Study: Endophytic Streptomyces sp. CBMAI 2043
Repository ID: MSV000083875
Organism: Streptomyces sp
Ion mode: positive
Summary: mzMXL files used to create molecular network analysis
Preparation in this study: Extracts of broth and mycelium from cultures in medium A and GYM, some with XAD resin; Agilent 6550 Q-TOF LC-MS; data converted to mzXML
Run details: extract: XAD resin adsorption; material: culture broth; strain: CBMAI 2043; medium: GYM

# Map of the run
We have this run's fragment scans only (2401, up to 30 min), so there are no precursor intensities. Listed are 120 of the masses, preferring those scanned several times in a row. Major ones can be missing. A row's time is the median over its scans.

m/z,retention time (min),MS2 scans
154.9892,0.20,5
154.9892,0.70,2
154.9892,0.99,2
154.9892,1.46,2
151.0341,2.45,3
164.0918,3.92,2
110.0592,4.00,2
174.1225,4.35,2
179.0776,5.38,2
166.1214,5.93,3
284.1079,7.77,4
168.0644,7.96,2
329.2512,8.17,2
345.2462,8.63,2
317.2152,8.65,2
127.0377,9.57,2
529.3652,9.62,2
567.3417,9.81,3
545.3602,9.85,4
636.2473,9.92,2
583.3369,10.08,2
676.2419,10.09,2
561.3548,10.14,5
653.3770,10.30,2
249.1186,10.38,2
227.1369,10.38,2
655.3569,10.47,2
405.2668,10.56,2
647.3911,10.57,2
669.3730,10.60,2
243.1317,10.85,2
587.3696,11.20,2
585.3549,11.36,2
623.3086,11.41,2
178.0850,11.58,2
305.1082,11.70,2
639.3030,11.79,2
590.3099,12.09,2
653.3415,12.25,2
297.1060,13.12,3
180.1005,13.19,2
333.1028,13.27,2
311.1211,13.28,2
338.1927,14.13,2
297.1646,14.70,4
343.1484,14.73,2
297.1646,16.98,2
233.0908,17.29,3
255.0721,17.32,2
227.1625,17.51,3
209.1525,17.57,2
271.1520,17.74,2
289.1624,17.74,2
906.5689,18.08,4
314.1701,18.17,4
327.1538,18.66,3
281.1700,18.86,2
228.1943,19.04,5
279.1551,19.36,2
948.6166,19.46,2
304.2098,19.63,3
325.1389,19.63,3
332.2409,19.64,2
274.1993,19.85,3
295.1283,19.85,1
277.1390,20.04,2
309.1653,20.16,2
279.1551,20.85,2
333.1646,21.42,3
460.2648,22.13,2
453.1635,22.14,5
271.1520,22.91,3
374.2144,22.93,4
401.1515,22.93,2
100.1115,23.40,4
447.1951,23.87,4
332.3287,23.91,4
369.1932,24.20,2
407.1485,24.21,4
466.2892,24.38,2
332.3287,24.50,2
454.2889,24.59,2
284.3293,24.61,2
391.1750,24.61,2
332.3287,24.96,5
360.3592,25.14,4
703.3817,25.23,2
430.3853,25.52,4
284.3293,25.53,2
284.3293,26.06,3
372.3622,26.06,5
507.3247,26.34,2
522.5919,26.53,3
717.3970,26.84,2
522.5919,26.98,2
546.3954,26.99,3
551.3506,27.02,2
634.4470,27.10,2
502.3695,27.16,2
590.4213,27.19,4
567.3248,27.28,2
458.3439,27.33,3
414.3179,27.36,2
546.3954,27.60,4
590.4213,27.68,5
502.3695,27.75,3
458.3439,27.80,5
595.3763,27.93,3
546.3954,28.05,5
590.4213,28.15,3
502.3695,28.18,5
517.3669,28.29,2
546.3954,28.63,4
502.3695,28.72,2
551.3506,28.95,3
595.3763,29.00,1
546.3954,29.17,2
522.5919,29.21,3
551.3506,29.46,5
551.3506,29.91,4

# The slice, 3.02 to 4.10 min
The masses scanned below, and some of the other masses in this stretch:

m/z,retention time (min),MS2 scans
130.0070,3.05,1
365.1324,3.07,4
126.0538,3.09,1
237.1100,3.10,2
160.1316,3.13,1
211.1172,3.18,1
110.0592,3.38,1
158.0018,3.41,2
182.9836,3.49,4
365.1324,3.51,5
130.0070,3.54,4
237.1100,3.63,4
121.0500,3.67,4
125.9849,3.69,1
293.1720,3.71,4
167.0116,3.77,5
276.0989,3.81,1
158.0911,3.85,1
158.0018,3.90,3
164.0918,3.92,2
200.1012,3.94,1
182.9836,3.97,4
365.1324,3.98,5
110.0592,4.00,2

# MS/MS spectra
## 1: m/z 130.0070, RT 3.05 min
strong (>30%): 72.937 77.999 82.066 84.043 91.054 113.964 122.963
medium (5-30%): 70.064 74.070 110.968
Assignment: Probably not a sample metabolite as such: iron adduct ion, FeC4H10O+. This scan alone may not settle the call. Confidence 0.95.

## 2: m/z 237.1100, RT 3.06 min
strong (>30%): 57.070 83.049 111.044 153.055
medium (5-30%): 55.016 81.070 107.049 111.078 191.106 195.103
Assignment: Composition C13H17O4+; not identified further. Confidence 0.98.
Assigned peaks: 191.106: C12H15O2+ loss of CH2O2; 153.055: C8H9O3+ loss of C5H8O; 111.044: C6H7O2+; 107.049: C7H7O+; 83.049: C5H7O+; 81.070: C6H9+; 57.070: C4H9+

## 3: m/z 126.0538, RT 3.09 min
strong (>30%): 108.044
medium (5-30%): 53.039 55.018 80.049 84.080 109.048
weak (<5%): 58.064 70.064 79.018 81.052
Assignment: Likely formula C6H7NO2 ([M+H]+, ion C6H8NO2+). Confidence 0.96.
Assigned peaks: 108.044: C6H6NO+ loss of H2O; 80.049: C5H6N+ loss of CH2O2; 55.018: C3H3O+ loss of C3H5NO; 53.039: C4H5+ loss of C2H3NO2

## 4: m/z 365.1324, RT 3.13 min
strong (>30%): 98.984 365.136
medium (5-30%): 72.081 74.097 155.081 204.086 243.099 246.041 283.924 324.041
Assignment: By mass alone: 74.097 C4H12N+, 72.081 C4H10N+. No formula scored well. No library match.

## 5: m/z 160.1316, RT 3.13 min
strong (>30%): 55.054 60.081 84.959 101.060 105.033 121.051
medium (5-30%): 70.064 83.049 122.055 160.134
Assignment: Composition C8H18NO2+; not identified further. Some main peaks are unassigned, so the spectrum may be mixed.

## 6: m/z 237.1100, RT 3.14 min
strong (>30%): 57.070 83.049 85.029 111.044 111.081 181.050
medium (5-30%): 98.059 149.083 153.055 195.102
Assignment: Composition C13H17O4+; not identified further. Confidence 0.98.
Ranked candidates for C13H16O4 [M+H]+: COc1cc2c(cc1OC)C(=O)CC(C)(C)O2 14%; methyl 2-(2,2-dimethylpropanoyloxy)benzoate, COC(=O)c1ccccc1OC(=O)C(C)(C)C 4%; none of these 82%
Assigned peaks: 195.102: C11H15O3+ loss of C2H2O; 181.050: C9H9O4+ loss of C4H8; 153.055: C8H9O3+ loss of C5H8O; 111.081: C7H11O+; 111.044: C6H7O2+; 85.029: C4H5O2+; 83.049: C5H7O+; 57.070: C4H9+

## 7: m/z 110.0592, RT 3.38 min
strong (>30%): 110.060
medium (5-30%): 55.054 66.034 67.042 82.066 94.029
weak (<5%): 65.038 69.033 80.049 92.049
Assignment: Likely formula C6H7NO ([M+H]+, ion C6H8NO+). Confidence 0.96.
Ranked candidates for C6H7NO [M+H]+: 6-Methyl-3-hydroxypyridine, Cc1ccc(O)cn1 16%; 3-Hydroxy-2-methylpyridine, Cc1ncccc1O 9%; none of these 75%
Assigned peaks: 110.060: C6H8NO+ precursor; 94.029: C5H4NO+ loss of CH4; 92.049: C6H6N+ loss of H2O; 82.066: C5H8N+ loss of CO; 80.049: C5H6N+ loss of CH2O; 69.033: C4H5O+ loss of C2H3N; 66.034: C4H4N+ loss of C2H4O; 65.038: C5H5+ loss of CH3NO; 55.054: C4H7+ loss of C2HNO

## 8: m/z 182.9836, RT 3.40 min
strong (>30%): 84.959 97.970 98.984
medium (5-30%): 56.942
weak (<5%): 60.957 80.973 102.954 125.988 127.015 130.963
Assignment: Likely inorganic or metal-containing ion. Confidence 0.80.

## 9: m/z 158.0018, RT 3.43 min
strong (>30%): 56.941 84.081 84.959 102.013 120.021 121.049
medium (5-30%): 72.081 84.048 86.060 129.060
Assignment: No formula scored well. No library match.

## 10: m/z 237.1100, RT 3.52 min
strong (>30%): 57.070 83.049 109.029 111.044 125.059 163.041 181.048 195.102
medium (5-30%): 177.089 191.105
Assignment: Composition C13H17O4+; not identified further. Confidence 0.99.
Assigned peaks: 195.102: C11H15O3+ loss of C2H2O; 125.059: C7H9O2+; 111.044: C6H7O2+; 109.029: C6H5O2+; 83.049: C5H7O+; 57.070: C4H9+

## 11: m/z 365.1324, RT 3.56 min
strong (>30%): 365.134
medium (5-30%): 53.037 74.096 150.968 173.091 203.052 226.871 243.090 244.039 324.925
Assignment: By mass alone: 74.096 C4H12N+. No formula scored well. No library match.

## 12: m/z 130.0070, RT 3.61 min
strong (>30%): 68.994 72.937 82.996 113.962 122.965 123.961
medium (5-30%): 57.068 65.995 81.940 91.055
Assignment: Probably not a sample metabolite as such: iron adduct ion, FeC4H10O+. Confidence 0.97.

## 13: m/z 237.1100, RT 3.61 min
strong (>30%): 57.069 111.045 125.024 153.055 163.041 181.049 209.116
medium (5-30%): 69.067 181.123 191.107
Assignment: Composition C13H17O4+; not identified further. Confidence 0.98.
Assigned peaks: 191.107: C12H15O2+ loss of CH2O2; 181.123: C11H17O2+ loss of C2O2; 153.055: C8H9O3+ loss of C5H8O; 125.024: C6H5O3+; 111.045: C6H7O2+; 57.069: C4H9+

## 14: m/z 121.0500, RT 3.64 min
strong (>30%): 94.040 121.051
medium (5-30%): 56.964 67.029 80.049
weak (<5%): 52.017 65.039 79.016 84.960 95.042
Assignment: Tentatively Purine, c1ncc2nc[nH]c2n1 (C5H4N4, [M+H]+). Confidence 0.68.
Ranked candidates for C5H4N4 [M+H]+: Purine, c1ncc2nc[nH]c2n1 68%; 2,4,7,8-tetrazabicyclo[4.2.1]nona-1(8),2,4,6(9)-tetraene, C1=NC=Nc2cc1[nH]n2 3%; none of these 29%
Assigned peaks: 121.051: C5H5N4+ precursor; 94.040: C4H4N3+ loss of HCN; 67.029: C3H3N2+ loss of C2H2N2

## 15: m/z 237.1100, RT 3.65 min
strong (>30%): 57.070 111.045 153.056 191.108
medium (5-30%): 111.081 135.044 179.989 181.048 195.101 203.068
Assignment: Composition C13H17O4+; not identified further. Confidence 0.98.
Assigned peaks: 195.101: C11H15O3+ loss of C2H2O; 191.108: C12H15O2+ loss of CH2O2; 153.056: C8H9O3+ loss of C5H8O; 135.044: C8H7O2+; 111.081: C7H11O+; 111.045: C6H7O2+; 57.070: C4H9+

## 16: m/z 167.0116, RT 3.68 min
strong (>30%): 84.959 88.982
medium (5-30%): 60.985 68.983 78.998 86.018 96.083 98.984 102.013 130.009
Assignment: Likely inorganic or metal-containing ion. Confidence 0.80.

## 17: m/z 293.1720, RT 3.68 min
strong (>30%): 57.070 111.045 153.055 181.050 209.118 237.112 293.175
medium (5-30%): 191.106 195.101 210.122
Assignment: Composition C17H25O4+; not identified further. This scan alone may not settle the call. Confidence 0.94.
Assigned peaks: 293.175: C17H25O4+ precursor; 237.112: C13H17O4+ loss of C4H8; 209.118: C12H17O3+ loss of C5H8O; 195.101: C11H15O3+ loss of C6H10O; 191.106: C12H15O2+; 181.050: C9H9O4+; 153.055: C8H9O3+; 111.045: C6H7O2+; 57.070: C4H9+

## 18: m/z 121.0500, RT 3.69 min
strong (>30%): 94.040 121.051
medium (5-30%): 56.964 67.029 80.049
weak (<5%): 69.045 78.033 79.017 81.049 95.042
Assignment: Tentatively Purine, c1ncc2nc[nH]c2n1 (C5H4N4, [M+H]+). Confidence 0.68.
Ranked candidates for C5H4N4 [M+H]+: Purine, c1ncc2nc[nH]c2n1 68%; 2,4,7,8-tetrazabicyclo[4.2.1]nona-1(8),2,4,6(9)-tetraene, C1=NC=Nc2cc1[nH]n2 3%; none of these 29%
Assigned peaks: 121.051: C5H5N4+ precursor; 94.040: C4H4N3+ loss of HCN; 79.017: C3HN3+•; 67.029: C3H3N2+ loss of C2H2N2

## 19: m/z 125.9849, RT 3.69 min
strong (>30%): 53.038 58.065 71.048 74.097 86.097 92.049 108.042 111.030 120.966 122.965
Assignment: No formula scored well. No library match.

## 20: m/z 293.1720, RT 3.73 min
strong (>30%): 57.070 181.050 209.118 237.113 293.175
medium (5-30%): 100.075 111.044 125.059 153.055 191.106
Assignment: Composition C17H25O4+; not identified further. This scan alone may not settle the call. Confidence 0.94.
Assigned peaks: 293.175: C17H25O4+ precursor; 237.113: C13H17O4+ loss of C4H8; 209.118: C12H17O3+ loss of C5H8O; 191.106: C12H15O2+; 181.050: C9H9O4+; 153.055: C8H9O3+; 125.059: C7H9O2+; 111.044: C6H7O2+; 57.070: C4H9+

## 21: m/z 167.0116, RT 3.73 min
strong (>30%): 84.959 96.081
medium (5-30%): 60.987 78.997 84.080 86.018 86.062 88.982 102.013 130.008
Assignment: Likely inorganic or metal-containing ion. This scan alone may not settle the call. Confidence 0.78.

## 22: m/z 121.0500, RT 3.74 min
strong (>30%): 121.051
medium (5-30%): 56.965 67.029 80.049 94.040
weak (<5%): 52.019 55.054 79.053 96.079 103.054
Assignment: Tentatively Purine, c1ncc2nc[nH]c2n1 (C5H4N4, [M+H]+). This scan alone may not settle the call. Confidence 0.67.
Ranked candidates for C5H4N4 [M+H]+: Purine, c1ncc2nc[nH]c2n1 67%; none of these 33%
Assigned peaks: 121.051: C5H5N4+ precursor; 94.040: C4H4N3+ loss of HCN; 67.029: C3H3N2+ loss of C2H2N2; 52.019: C3H2N+ loss of C2H3N3

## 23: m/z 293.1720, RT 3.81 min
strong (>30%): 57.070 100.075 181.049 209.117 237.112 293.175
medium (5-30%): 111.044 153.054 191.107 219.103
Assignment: Composition C17H25O4+; not identified further. This scan alone may not settle the call. Confidence 0.94.
Assigned peaks: 293.175: C17H25O4+ precursor; 237.112: C13H17O4+ loss of C4H8; 219.103: C13H15O3+ loss of C4H10O; 209.117: C12H17O3+ loss of C5H8O; 191.107: C12H15O2+; 181.049: C9H9O4+; 153.054: C8H9O3+; 111.044: C6H7O2+; 57.070: C4H9+

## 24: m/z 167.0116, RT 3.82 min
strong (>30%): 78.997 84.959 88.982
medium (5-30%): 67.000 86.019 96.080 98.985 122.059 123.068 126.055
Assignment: Likely inorganic or metal-containing ion. Confidence 0.80.

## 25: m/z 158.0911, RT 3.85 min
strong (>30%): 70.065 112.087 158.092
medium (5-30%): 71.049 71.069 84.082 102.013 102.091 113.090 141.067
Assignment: Likely formula C6H11N3O2 ([M+H]+, ion C6H12N3O2+). Confidence 0.95. Likely class: Carboxylic acids and derivatives.
Ranked candidates for C6H11N3O2 [M+H]+: 2-amino-5-(cyanoamino)pentanoic acid, N#CNCCCC(N)C(=O)O 30%; NC1=NCCCC(C(=O)O)N1 23%; 2-amino-2-(propyliminomethylimino)acetic acid, CCCN=CN=C(N)C(=O)O 4%; none of these 43%
Assigned peaks: 158.092: C6H12N3O2+ precursor; 112.087: C5H10N3+ loss of CH2O2; 102.091: C5H12NO+ loss of CN2O; 84.082: C5H10N+ loss of CH2N2O2; 71.049: C4H7O+ loss of C2H5N3O; 70.065: C4H8N+ loss of C2H4N2O2

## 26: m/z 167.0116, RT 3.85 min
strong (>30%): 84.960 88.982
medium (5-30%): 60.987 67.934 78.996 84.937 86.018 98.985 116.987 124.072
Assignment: Likely inorganic or metal-containing ion. Confidence 0.80.

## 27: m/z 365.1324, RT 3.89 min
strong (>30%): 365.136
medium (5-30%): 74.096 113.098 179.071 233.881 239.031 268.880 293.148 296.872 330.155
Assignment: By mass alone: 74.096 C4H12N+. No formula scored well. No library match.

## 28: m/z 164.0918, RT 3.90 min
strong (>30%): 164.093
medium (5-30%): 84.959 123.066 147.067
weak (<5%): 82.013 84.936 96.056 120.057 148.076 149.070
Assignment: Composition C7H10N5+; not identified further.

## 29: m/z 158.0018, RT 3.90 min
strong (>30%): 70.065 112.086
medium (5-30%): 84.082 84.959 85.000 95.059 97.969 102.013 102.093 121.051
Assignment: No formula scored well. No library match.

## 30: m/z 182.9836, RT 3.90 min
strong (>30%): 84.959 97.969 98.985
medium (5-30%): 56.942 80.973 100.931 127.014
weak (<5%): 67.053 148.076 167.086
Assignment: Likely inorganic or metal-containing ion. Confidence 0.80.

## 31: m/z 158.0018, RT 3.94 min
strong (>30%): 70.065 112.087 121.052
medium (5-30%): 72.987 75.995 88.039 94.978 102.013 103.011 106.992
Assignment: No formula scored well. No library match.

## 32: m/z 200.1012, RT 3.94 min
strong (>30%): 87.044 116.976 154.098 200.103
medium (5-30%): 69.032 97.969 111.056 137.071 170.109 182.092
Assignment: Likely formula C8H13N3O3 ([M+H]+, ion C8H14N3O3+). Confidence 0.85.
Assigned peaks: 200.103: C8H14N3O3+ precursor; 182.092: C8H12N3O2+ loss of H2O; 154.098: C7H12N3O+ loss of CH2O2; 137.071: C7H9N2O+ loss of CH5NO2; 111.056: C5H7N2O+ loss of C3H7NO2; 87.044: C4H7O2+

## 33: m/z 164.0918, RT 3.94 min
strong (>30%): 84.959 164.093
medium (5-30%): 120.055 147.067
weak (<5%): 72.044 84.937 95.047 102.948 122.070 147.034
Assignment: Likely formula C7H9N5 ([M+H]+, ion C7H10N5+).

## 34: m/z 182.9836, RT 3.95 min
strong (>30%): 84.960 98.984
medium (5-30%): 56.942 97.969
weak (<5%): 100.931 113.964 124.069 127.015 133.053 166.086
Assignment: Likely inorganic or metal-containing ion. Confidence 0.80.

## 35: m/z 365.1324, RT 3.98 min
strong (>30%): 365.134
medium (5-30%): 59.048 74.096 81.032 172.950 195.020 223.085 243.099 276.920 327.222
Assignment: Tentative composition C20H22NaO5+.

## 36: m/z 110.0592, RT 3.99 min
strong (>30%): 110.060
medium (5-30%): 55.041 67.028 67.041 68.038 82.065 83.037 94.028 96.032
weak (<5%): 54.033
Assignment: Likely formula C6H7NO ([M+H]+, ion C6H8NO+). Confidence 0.91.
Ranked candidates for C6H7NO [M+H]+: 6-Methyl-3-hydroxypyridine, Cc1ccc(O)cn1 15%; 3-Hydroxy-2-methylpyridine, Cc1ncccc1O 7%; 1-Methyl-2-pyridone, Cn1ccccc1=O 7%; none of these 71%
Assigned peaks: 110.060: C6H8NO+ precursor; 94.028: C5H4NO+ loss of CH4; 82.065: C5H8N+ loss of CO; 54.033: C3H4N+ loss of C3H4O

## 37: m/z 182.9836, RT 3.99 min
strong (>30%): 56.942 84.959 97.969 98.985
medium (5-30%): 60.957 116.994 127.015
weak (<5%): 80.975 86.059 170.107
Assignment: Likely inorganic or metal-containing ion. Confidence 0.80.

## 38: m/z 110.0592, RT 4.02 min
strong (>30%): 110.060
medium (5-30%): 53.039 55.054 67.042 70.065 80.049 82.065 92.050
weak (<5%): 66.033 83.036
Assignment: Likely formula C6H7NO ([M+H]+, ion C6H8NO+). Confidence 0.89.
Ranked candidates for C6H7NO [M+H]+: 6-Methyl-3-hydroxypyridine, Cc1ccc(O)cn1 14%; 3-Hydroxy-2-methylpyridine, Cc1ncccc1O 8%; Cn1cccc1C=O 4%; none of these 74%
Assigned peaks: 110.060: C6H8NO+ precursor; 92.050: C6H6N+ loss of H2O; 82.065: C5H8N+ loss of CO; 80.049: C5H6N+ loss of CH2O; 55.054: C4H7+ loss of C2HNO; 53.039: C4H5+ loss of C2H3NO

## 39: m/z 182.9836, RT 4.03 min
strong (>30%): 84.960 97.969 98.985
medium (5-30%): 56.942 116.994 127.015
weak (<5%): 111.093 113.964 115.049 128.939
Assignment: Likely inorganic or metal-containing ion. Confidence 0.80.

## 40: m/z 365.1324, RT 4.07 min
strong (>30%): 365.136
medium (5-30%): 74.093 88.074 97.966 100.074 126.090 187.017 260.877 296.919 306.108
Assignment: No formula scored well. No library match.

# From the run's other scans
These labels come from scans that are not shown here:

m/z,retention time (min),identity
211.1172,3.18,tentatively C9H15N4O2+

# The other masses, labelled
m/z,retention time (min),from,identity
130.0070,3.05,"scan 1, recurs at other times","probably an iron adduct ion (perhaps background, or a peak's tail)"
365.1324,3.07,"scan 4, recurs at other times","not assigned (perhaps background, or a peak's tail)"
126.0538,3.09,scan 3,probably C6H7NO2 [M+H]+
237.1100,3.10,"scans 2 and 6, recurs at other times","C13H17O4+ (perhaps background, or a peak's tail)"
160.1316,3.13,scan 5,probably C8H18NO2+ (the spectrum may be mixed)
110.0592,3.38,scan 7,probably C6H7NO [M+H]+
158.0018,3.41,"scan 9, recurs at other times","not assigned (perhaps background, or a peak's tail)"
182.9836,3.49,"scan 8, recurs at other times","probably an inorganic or metal-containing ion (perhaps background, or a peak's tail)"
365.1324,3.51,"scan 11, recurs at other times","not assigned (perhaps background, or a peak's tail)"
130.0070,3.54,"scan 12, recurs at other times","probably an iron adduct ion (perhaps background, or a peak's tail)"
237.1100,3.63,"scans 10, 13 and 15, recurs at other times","C13H17O4+ (perhaps background, or a peak's tail)"
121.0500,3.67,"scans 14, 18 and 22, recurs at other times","tentatively Purine, C5H4N4 [M+H]+ (perhaps background, or a peak's tail)"
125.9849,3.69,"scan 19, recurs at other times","not assigned (perhaps background, or a peak's tail)"
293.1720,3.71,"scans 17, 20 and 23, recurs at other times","probably C17H25O4+ (perhaps background, or a peak's tail)"
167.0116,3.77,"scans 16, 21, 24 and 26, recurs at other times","probably an inorganic or metal-containing ion (perhaps background, or a peak's tail)"
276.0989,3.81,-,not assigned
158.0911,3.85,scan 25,probably C6H11N3O2 [M+H]+
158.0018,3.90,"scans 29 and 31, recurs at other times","not assigned (perhaps background, or a peak's tail)"
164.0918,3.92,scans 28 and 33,probably C7H9N5 [M+H]+
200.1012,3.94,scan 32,probably C8H13N3O3 [M+H]+
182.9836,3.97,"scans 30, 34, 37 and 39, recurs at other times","probably an inorganic or metal-containing ion (perhaps background, or a peak's tail)"
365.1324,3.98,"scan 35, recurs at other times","tentatively C20H22NaO5+ (perhaps background, or a peak's tail)"
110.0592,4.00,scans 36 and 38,probably C6H7NO [M+H]+